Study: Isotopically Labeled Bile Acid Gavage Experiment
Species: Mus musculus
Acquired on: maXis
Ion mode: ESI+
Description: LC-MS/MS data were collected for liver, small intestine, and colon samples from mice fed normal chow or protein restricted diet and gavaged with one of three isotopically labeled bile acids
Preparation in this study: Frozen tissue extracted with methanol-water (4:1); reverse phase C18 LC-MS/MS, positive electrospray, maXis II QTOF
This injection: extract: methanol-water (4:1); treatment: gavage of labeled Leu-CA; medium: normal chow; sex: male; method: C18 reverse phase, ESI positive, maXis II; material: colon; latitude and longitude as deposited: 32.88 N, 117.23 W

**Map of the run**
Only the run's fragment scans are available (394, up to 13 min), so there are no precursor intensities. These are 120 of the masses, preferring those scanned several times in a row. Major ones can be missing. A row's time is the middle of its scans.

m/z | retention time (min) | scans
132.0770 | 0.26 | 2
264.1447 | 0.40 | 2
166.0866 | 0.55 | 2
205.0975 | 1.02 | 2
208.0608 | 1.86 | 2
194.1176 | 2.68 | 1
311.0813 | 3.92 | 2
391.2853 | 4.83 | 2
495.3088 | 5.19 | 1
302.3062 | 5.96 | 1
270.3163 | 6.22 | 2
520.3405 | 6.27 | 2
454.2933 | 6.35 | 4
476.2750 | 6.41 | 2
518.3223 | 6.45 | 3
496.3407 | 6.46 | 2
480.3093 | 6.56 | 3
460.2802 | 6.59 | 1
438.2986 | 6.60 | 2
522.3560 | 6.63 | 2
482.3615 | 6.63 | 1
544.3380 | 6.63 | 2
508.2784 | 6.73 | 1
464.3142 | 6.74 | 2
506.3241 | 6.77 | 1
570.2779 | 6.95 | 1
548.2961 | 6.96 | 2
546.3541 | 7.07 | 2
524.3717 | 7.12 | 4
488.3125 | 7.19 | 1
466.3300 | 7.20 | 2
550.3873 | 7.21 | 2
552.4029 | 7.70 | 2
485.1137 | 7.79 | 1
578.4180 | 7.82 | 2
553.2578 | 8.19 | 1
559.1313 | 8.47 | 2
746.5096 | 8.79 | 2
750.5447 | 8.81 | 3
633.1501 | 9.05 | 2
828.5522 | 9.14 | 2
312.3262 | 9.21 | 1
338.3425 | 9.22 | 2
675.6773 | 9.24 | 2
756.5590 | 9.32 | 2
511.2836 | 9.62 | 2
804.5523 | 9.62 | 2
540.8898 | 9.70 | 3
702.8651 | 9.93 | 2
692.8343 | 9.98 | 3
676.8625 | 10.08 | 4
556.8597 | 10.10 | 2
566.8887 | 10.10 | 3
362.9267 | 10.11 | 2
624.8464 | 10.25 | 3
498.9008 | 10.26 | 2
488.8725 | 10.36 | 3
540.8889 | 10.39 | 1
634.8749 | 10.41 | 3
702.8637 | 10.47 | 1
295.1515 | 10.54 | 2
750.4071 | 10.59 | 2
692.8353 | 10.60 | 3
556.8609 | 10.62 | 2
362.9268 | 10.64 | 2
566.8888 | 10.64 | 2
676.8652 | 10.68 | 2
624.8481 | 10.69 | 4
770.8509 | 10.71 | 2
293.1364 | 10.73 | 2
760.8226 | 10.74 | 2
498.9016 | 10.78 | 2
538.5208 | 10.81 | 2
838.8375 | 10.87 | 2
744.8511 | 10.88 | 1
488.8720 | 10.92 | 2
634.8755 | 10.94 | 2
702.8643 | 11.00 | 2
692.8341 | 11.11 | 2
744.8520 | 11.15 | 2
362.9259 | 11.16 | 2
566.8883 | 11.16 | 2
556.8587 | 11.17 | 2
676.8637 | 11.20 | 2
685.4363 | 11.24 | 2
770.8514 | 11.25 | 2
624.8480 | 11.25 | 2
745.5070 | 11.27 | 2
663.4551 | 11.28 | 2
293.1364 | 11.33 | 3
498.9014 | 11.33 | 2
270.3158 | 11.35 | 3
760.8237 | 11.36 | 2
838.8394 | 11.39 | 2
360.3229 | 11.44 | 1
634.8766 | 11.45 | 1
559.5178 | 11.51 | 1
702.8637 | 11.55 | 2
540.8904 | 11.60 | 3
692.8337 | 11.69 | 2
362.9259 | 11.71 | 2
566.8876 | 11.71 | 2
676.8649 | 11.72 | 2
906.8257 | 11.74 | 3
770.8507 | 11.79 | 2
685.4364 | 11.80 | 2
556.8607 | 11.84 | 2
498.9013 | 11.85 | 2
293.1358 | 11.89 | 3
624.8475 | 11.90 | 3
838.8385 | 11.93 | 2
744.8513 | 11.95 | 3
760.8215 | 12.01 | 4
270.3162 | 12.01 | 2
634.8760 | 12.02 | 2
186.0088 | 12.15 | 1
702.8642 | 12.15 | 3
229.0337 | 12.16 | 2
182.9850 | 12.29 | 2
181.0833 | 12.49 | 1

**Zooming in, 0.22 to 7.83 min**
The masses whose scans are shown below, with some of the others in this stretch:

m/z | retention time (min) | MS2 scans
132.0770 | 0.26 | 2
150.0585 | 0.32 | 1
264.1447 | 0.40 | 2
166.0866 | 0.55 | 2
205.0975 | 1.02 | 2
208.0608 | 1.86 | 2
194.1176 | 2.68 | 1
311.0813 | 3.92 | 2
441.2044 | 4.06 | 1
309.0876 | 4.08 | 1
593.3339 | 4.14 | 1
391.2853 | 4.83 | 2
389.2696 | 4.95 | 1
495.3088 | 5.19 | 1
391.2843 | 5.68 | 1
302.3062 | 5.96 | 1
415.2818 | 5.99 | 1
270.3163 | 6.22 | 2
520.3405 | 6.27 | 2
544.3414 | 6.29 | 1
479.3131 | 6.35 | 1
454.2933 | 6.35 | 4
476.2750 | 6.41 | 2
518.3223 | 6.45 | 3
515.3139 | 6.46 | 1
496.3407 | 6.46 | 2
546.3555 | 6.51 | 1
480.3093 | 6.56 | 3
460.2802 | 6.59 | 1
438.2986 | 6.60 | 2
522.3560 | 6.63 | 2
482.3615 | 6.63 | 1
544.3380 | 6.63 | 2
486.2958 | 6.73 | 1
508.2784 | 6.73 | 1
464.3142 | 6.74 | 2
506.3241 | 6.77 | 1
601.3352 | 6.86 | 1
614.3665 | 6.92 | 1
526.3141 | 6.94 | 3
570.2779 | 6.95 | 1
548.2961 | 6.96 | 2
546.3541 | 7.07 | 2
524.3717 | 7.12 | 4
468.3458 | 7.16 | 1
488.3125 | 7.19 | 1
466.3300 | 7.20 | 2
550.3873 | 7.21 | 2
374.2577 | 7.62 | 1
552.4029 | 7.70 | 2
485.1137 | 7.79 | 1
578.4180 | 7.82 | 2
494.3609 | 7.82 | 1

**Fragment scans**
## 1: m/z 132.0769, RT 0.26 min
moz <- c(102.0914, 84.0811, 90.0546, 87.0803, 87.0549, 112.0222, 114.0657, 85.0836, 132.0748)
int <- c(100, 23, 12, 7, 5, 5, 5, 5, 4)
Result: Tentative composition C4H10N3O2+. Much of the strong signal is not assigned to this ion.

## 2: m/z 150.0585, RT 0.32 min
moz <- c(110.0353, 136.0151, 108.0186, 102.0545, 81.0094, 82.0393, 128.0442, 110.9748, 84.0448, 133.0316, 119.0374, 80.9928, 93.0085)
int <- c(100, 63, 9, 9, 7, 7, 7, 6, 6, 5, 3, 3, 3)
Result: Tentative composition C5H12NO2S+. Much of the strong signal is not assigned to this ion.

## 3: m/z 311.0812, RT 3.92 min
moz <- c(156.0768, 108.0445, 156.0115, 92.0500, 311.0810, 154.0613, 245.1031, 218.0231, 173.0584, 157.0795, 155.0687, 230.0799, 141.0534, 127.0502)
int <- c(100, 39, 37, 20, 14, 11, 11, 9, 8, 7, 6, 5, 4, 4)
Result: Likely Sulfadimethoxine, COc1cc(NS(=O)(=O)c2ccc(N)cc2)nc(OC)n1 (C12H14N4O4S, [M+H]+). Confidence 0.79. Likely class: Benzene and substituted derivatives.
Structure candidates for C12H14N4O4S [M+H]+, most likely first:
- Sulfadimethoxine, COc1cc(NS(=O)(=O)c2ccc(N)cc2)nc(OC)n1 79%
- sulphamoprine, COc1cc(OC)nc(NS(=O)(=O)c2ccc(N)cc2)n1 9%
- Sulfadoxine, COc1ncnc(NS(=O)(=O)c2ccc(N)cc2)c1OC 5%
- not listed 7%

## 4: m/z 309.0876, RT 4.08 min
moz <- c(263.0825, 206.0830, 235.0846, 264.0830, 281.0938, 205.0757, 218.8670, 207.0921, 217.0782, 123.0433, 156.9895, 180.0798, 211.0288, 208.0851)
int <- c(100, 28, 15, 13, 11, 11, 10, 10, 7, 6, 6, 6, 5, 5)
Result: Likely Flazin, O=C(O)c1cc2c([nH]c3ccccc32)c(-c2ccc(CO)o2)n1 (C17H12N2O4, [M+H]+). Confidence 0.80. Likely class: Harmala alkaloids.
Structure candidates for C17H12N2O4 [M+H]+, most likely first:
- Flazin, O=C(O)c1cc2c([nH]c3ccccc32)c(-c2ccc(CO)o2)n1 80%
- not listed 20%

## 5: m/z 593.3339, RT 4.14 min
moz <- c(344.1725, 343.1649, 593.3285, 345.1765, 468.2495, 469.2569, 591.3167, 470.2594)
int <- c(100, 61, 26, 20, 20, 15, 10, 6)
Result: C33H45N4O6+; most likely C33H44N4O6 as [M+H]+. No structure assigned. Confidence 0.88. Likely class: Tetrapyrroles and derivatives.
Structure candidates for C33H44N4O6 [M+H]+, most likely first:
- CCC1=C(C)C(=O)NC1CC1=NC(=Cc2[nH]c(CC3NC(=O)C(CC)C3C)c(C)c2CCC(=O)O)C(CCC(=O)O)=C1C (in silico) 12%
- CCC=C(C)C(Cc1[nH]c(C=C2N=C(CC3NC(=O)C(C)=C3CC)C(C)=C2CCC(=O)O)c(CCC(=O)O)c1C)NC=O 4%
- not listed 84%

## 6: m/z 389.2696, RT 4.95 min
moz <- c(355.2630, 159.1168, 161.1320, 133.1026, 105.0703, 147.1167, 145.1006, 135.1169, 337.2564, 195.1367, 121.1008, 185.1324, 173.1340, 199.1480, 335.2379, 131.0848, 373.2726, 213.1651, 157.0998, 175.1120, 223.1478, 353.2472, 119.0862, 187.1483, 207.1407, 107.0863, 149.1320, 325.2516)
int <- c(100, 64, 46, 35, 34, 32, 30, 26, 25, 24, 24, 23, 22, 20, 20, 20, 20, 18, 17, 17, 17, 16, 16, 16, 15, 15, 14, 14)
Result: The ion is C24H37O4+. Confidence 0.99. Likely class: Steroids and steroid derivatives.

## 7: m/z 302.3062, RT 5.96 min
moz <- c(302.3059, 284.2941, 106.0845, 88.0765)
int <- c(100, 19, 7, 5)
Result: The ion is C18H40NO2+.

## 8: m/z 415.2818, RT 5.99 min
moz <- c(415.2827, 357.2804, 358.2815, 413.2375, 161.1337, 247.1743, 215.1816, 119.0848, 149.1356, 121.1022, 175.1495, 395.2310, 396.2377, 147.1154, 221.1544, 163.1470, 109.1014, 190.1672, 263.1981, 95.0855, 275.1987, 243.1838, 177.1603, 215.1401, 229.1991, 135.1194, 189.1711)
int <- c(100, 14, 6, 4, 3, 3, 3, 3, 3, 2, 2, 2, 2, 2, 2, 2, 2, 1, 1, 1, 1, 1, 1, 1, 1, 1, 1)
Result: The ion is C24H40NaO4+. This scan alone may not settle the call.

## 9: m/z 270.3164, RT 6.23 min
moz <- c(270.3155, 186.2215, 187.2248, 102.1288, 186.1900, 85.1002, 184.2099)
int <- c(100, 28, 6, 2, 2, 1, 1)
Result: The ion is C18H40N+. Confidence 0.97. Likely class: Organonitrogen compounds. This scan alone may not settle the call.

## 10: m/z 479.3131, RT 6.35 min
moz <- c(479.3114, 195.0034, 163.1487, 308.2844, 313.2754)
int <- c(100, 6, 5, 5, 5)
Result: Tentative composition C24H48O7P+. This ion alone may not settle the call.

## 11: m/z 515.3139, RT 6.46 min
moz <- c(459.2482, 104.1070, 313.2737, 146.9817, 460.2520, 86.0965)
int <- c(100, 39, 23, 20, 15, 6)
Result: Small ions: 104.1070 C5H14NO+, 86.0965 C5H12N+. Often a marker: 104.1070 (choline); isomers are possible.

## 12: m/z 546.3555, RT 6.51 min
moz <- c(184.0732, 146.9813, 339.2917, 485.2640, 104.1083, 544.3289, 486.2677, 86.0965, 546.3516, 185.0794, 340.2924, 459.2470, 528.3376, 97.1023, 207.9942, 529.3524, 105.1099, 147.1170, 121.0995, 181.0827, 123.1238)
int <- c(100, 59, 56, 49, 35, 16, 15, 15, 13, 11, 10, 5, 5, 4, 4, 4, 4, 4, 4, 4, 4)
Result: The ion is C28H53NO7P+. This scan alone may not settle the call.

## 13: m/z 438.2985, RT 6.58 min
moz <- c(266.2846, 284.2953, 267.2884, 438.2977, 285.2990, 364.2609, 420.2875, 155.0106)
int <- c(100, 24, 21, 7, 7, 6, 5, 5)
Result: LPE O-16:1, C21H44NO6P, [M+H]+ (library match). Belongs to ether lysophosphatidylethanolamine.

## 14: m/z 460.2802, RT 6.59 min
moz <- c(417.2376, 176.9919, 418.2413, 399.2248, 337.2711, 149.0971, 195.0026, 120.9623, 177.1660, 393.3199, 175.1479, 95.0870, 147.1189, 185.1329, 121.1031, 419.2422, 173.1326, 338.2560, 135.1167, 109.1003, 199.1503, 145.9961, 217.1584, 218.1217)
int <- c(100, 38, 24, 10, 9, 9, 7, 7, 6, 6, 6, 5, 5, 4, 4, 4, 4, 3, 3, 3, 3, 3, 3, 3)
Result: Appears at about the same time as scan 13, and the two masses fit one molecule, C21H44NO6P, as [M+H]+ there and [M+Na]+ here. A weak lead: LPE O-16:1, C21H44NO6P, [M+Na]+. Confidence 0.52.

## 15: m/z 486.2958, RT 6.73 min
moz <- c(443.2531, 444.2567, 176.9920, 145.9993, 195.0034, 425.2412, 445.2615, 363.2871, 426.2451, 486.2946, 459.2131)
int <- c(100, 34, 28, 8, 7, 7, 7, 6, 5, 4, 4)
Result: Probably LPE O-18:2, C23H46NO6P, as [M+Na]+. Confidence 0.88.

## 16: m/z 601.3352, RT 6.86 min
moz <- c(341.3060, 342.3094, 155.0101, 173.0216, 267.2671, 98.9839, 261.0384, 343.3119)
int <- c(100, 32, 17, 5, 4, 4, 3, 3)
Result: Probably LPI 18:0, C27H53O12P, as [M+H]+. Confidence 0.78.

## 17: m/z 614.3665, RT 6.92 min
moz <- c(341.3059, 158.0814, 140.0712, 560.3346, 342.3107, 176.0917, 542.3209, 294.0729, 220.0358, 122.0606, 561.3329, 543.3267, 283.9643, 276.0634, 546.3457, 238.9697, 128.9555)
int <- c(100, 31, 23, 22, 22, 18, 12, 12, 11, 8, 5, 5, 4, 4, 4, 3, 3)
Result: Losses from the precursor: 3 H2O to 560.3346. Small ions: 158.0814 C7H12NO3+, 140.0712 C7H10NO2+, 122.0606 C7H8NO+.

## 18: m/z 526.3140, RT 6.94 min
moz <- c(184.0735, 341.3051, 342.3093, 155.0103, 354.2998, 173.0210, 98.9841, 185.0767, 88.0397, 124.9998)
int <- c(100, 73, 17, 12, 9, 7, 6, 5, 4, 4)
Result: A weak lead: LPS 18:0, C24H48NO9P, [M+H]+. Confidence 0.58.

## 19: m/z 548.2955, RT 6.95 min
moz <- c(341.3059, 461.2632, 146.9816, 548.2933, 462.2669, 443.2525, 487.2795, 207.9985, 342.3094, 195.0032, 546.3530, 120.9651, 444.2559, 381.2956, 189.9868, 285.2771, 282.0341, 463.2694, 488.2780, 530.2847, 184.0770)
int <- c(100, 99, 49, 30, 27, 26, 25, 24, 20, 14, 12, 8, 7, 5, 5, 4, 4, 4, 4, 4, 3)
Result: Elutes with scan 18, and together they fit one molecule, C24H48NO9P, as [M+H]+ there and [M+Na]+ here. A weak lead: LPS 18:0, C24H48NO9P, [M+Na]+. Confidence 0.65.

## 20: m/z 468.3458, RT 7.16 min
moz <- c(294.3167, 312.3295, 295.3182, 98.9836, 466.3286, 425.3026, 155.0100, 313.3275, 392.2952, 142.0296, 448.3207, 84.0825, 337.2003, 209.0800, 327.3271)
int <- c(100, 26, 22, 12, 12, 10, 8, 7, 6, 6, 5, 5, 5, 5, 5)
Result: Probably LPE O-18:0, C23H50NO6P, as [M+H]+. Confidence 0.88.

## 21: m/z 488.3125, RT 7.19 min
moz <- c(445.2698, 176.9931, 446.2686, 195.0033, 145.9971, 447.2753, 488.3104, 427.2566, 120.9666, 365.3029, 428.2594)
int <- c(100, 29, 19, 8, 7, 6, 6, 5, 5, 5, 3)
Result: Probably LPE O-18:1, C23H48NO6P, as [M+Na]+. Confidence 0.72.

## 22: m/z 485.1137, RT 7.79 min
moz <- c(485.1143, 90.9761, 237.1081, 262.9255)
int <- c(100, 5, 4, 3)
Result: Tentative composition C23H21F3N2NaO3S+. This ion alone may not settle the call. Confidence 0.68.

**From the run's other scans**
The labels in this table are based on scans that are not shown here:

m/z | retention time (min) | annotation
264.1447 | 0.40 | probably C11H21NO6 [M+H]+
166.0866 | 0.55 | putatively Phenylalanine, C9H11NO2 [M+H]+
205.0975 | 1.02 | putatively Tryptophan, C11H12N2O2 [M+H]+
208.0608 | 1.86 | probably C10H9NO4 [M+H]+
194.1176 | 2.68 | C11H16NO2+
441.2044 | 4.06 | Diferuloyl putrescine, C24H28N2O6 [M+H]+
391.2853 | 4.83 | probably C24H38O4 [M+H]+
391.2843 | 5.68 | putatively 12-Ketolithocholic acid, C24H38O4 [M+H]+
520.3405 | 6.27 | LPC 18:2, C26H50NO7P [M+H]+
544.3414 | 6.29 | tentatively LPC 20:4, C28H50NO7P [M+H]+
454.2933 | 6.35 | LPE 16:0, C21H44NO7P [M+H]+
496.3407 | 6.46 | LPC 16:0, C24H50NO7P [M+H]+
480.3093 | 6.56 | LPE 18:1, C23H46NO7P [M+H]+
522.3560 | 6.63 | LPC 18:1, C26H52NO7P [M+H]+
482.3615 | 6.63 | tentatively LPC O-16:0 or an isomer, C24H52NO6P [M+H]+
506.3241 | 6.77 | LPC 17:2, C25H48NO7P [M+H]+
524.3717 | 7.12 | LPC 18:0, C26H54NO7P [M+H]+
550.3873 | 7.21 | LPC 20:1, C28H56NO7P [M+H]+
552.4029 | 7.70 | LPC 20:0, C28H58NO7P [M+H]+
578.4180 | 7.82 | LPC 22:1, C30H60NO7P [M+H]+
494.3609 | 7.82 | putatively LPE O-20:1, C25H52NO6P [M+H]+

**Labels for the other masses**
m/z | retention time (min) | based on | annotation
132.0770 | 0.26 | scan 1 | tentatively C4H10N3O2+ (the spectrum may be mixed)
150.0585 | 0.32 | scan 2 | tentatively C5H12NO2S+ (the spectrum may be mixed)
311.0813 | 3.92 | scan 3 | likely Sulfadimethoxine, C12H14N4O4S [M+H]+, often an added standard
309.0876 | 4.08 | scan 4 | likely Flazin, C17H12N2O4 [M+H]+
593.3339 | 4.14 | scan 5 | probably C33H44N4O6 [M+H]+
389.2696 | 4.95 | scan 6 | C24H37O4+
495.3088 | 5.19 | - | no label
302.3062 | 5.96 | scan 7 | probably C18H40NO2+
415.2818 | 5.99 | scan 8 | probably C24H40NaO4+
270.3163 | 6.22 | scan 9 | probably C18H40N+
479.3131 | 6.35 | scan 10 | tentatively C24H48O7P+
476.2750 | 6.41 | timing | probably [M+Na]+ of the molecule that gives 454.2933 (LPE 16:0)
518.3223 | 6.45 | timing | probably [M+Na]+ of the molecule that gives 496.3407 (LPC 16:0)
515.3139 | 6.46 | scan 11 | no label
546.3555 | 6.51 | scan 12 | probably C28H53NO7P+
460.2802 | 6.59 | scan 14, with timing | probably [M+Na]+ of the molecule that gives 438.2986 (putatively LPE O-16:1)
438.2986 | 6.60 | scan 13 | putatively LPE O-16:1, C21H44NO6P [M+H]+
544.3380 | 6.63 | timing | probably [M+Na]+ of the molecule that gives 522.3560 (LPC 18:1)
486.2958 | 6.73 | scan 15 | likely LPE O-18:2, C23H46NO6P [M+Na]+
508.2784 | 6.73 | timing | probably [M+2Na-H]+ of the molecule that gives 486.2958 (likely LPE O-18:2)
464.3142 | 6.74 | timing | probably [M+H]+ of the molecule that gives 486.2958 (likely LPE O-18:2)
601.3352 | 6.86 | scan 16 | likely LPI 18:0, C27H53O12P [M+H]+
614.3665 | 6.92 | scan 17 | no label
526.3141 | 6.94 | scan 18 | tentatively LPS 18:0, C24H48NO9P [M+H]+
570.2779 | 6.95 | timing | probably [M+2Na-H]+ of the molecule that gives 526.3141 (tentatively LPS 18:0)
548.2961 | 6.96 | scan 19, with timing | probably [M+Na]+ of the molecule that gives 526.3141 (tentatively LPS 18:0)
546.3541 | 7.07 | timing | probably [M+Na]+ of the molecule that gives 524.3717 (LPC 18:0)
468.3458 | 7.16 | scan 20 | likely LPE O-18:0, C23H50NO6P [M+H]+
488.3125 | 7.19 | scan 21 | likely LPE O-18:1, C23H48NO6P [M+Na]+
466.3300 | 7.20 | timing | probably [M+H]+ of the molecule that gives 488.3125 (likely LPE O-18:1)
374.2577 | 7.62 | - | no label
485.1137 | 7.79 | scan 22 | tentatively C23H21F3N2NaO3S+

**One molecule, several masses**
- At 6.35 min, 2 masses probably come from one molecule, LPE 16:0 (C21H44NO7P): 454.2933 [M+H]+ and 476.2750 [M+Na]+.
- At 6.46 min, 2 masses probably come from one molecule, LPC 16:0 (C24H50NO7P): 496.3407 [M+H]+ and 518.3223 [M+Na]+.
- At 6.60 min, 2 masses probably come from one molecule, putatively LPE O-16:1 (C21H44NO6P): 438.2986 [M+H]+ and 460.2802 [M+Na]+.
- At 6.63 min, 2 masses probably come from one molecule, LPC 18:1 (C26H52NO7P): 522.3560 [M+H]+ and 544.3380 [M+Na]+.
- At 6.73 min, 3 masses probably come from one molecule, likely LPE O-18:2 (C23H46NO6P): 486.2958 [M+Na]+, 464.3142 [M+H]+ and 508.2784 [M+2Na-H]+.
- At 6.94 min, 3 masses probably come from one molecule, tentatively LPS 18:0 (C24H48NO9P): 526.3141 [M+H]+, 548.2961 [M+Na]+ and 570.2779 [M+2Na-H]+.
- At 7.12 min, 2 masses probably come from one molecule, LPC 18:0 (C26H54NO7P): 524.3717 [M+H]+ and 546.3541 [M+Na]+.
- At 7.19 min, 2 masses probably come from one molecule, likely LPE O-18:1 (C23H48NO6P): 488.3125 [M+Na]+ and 466.3300 [M+H]+.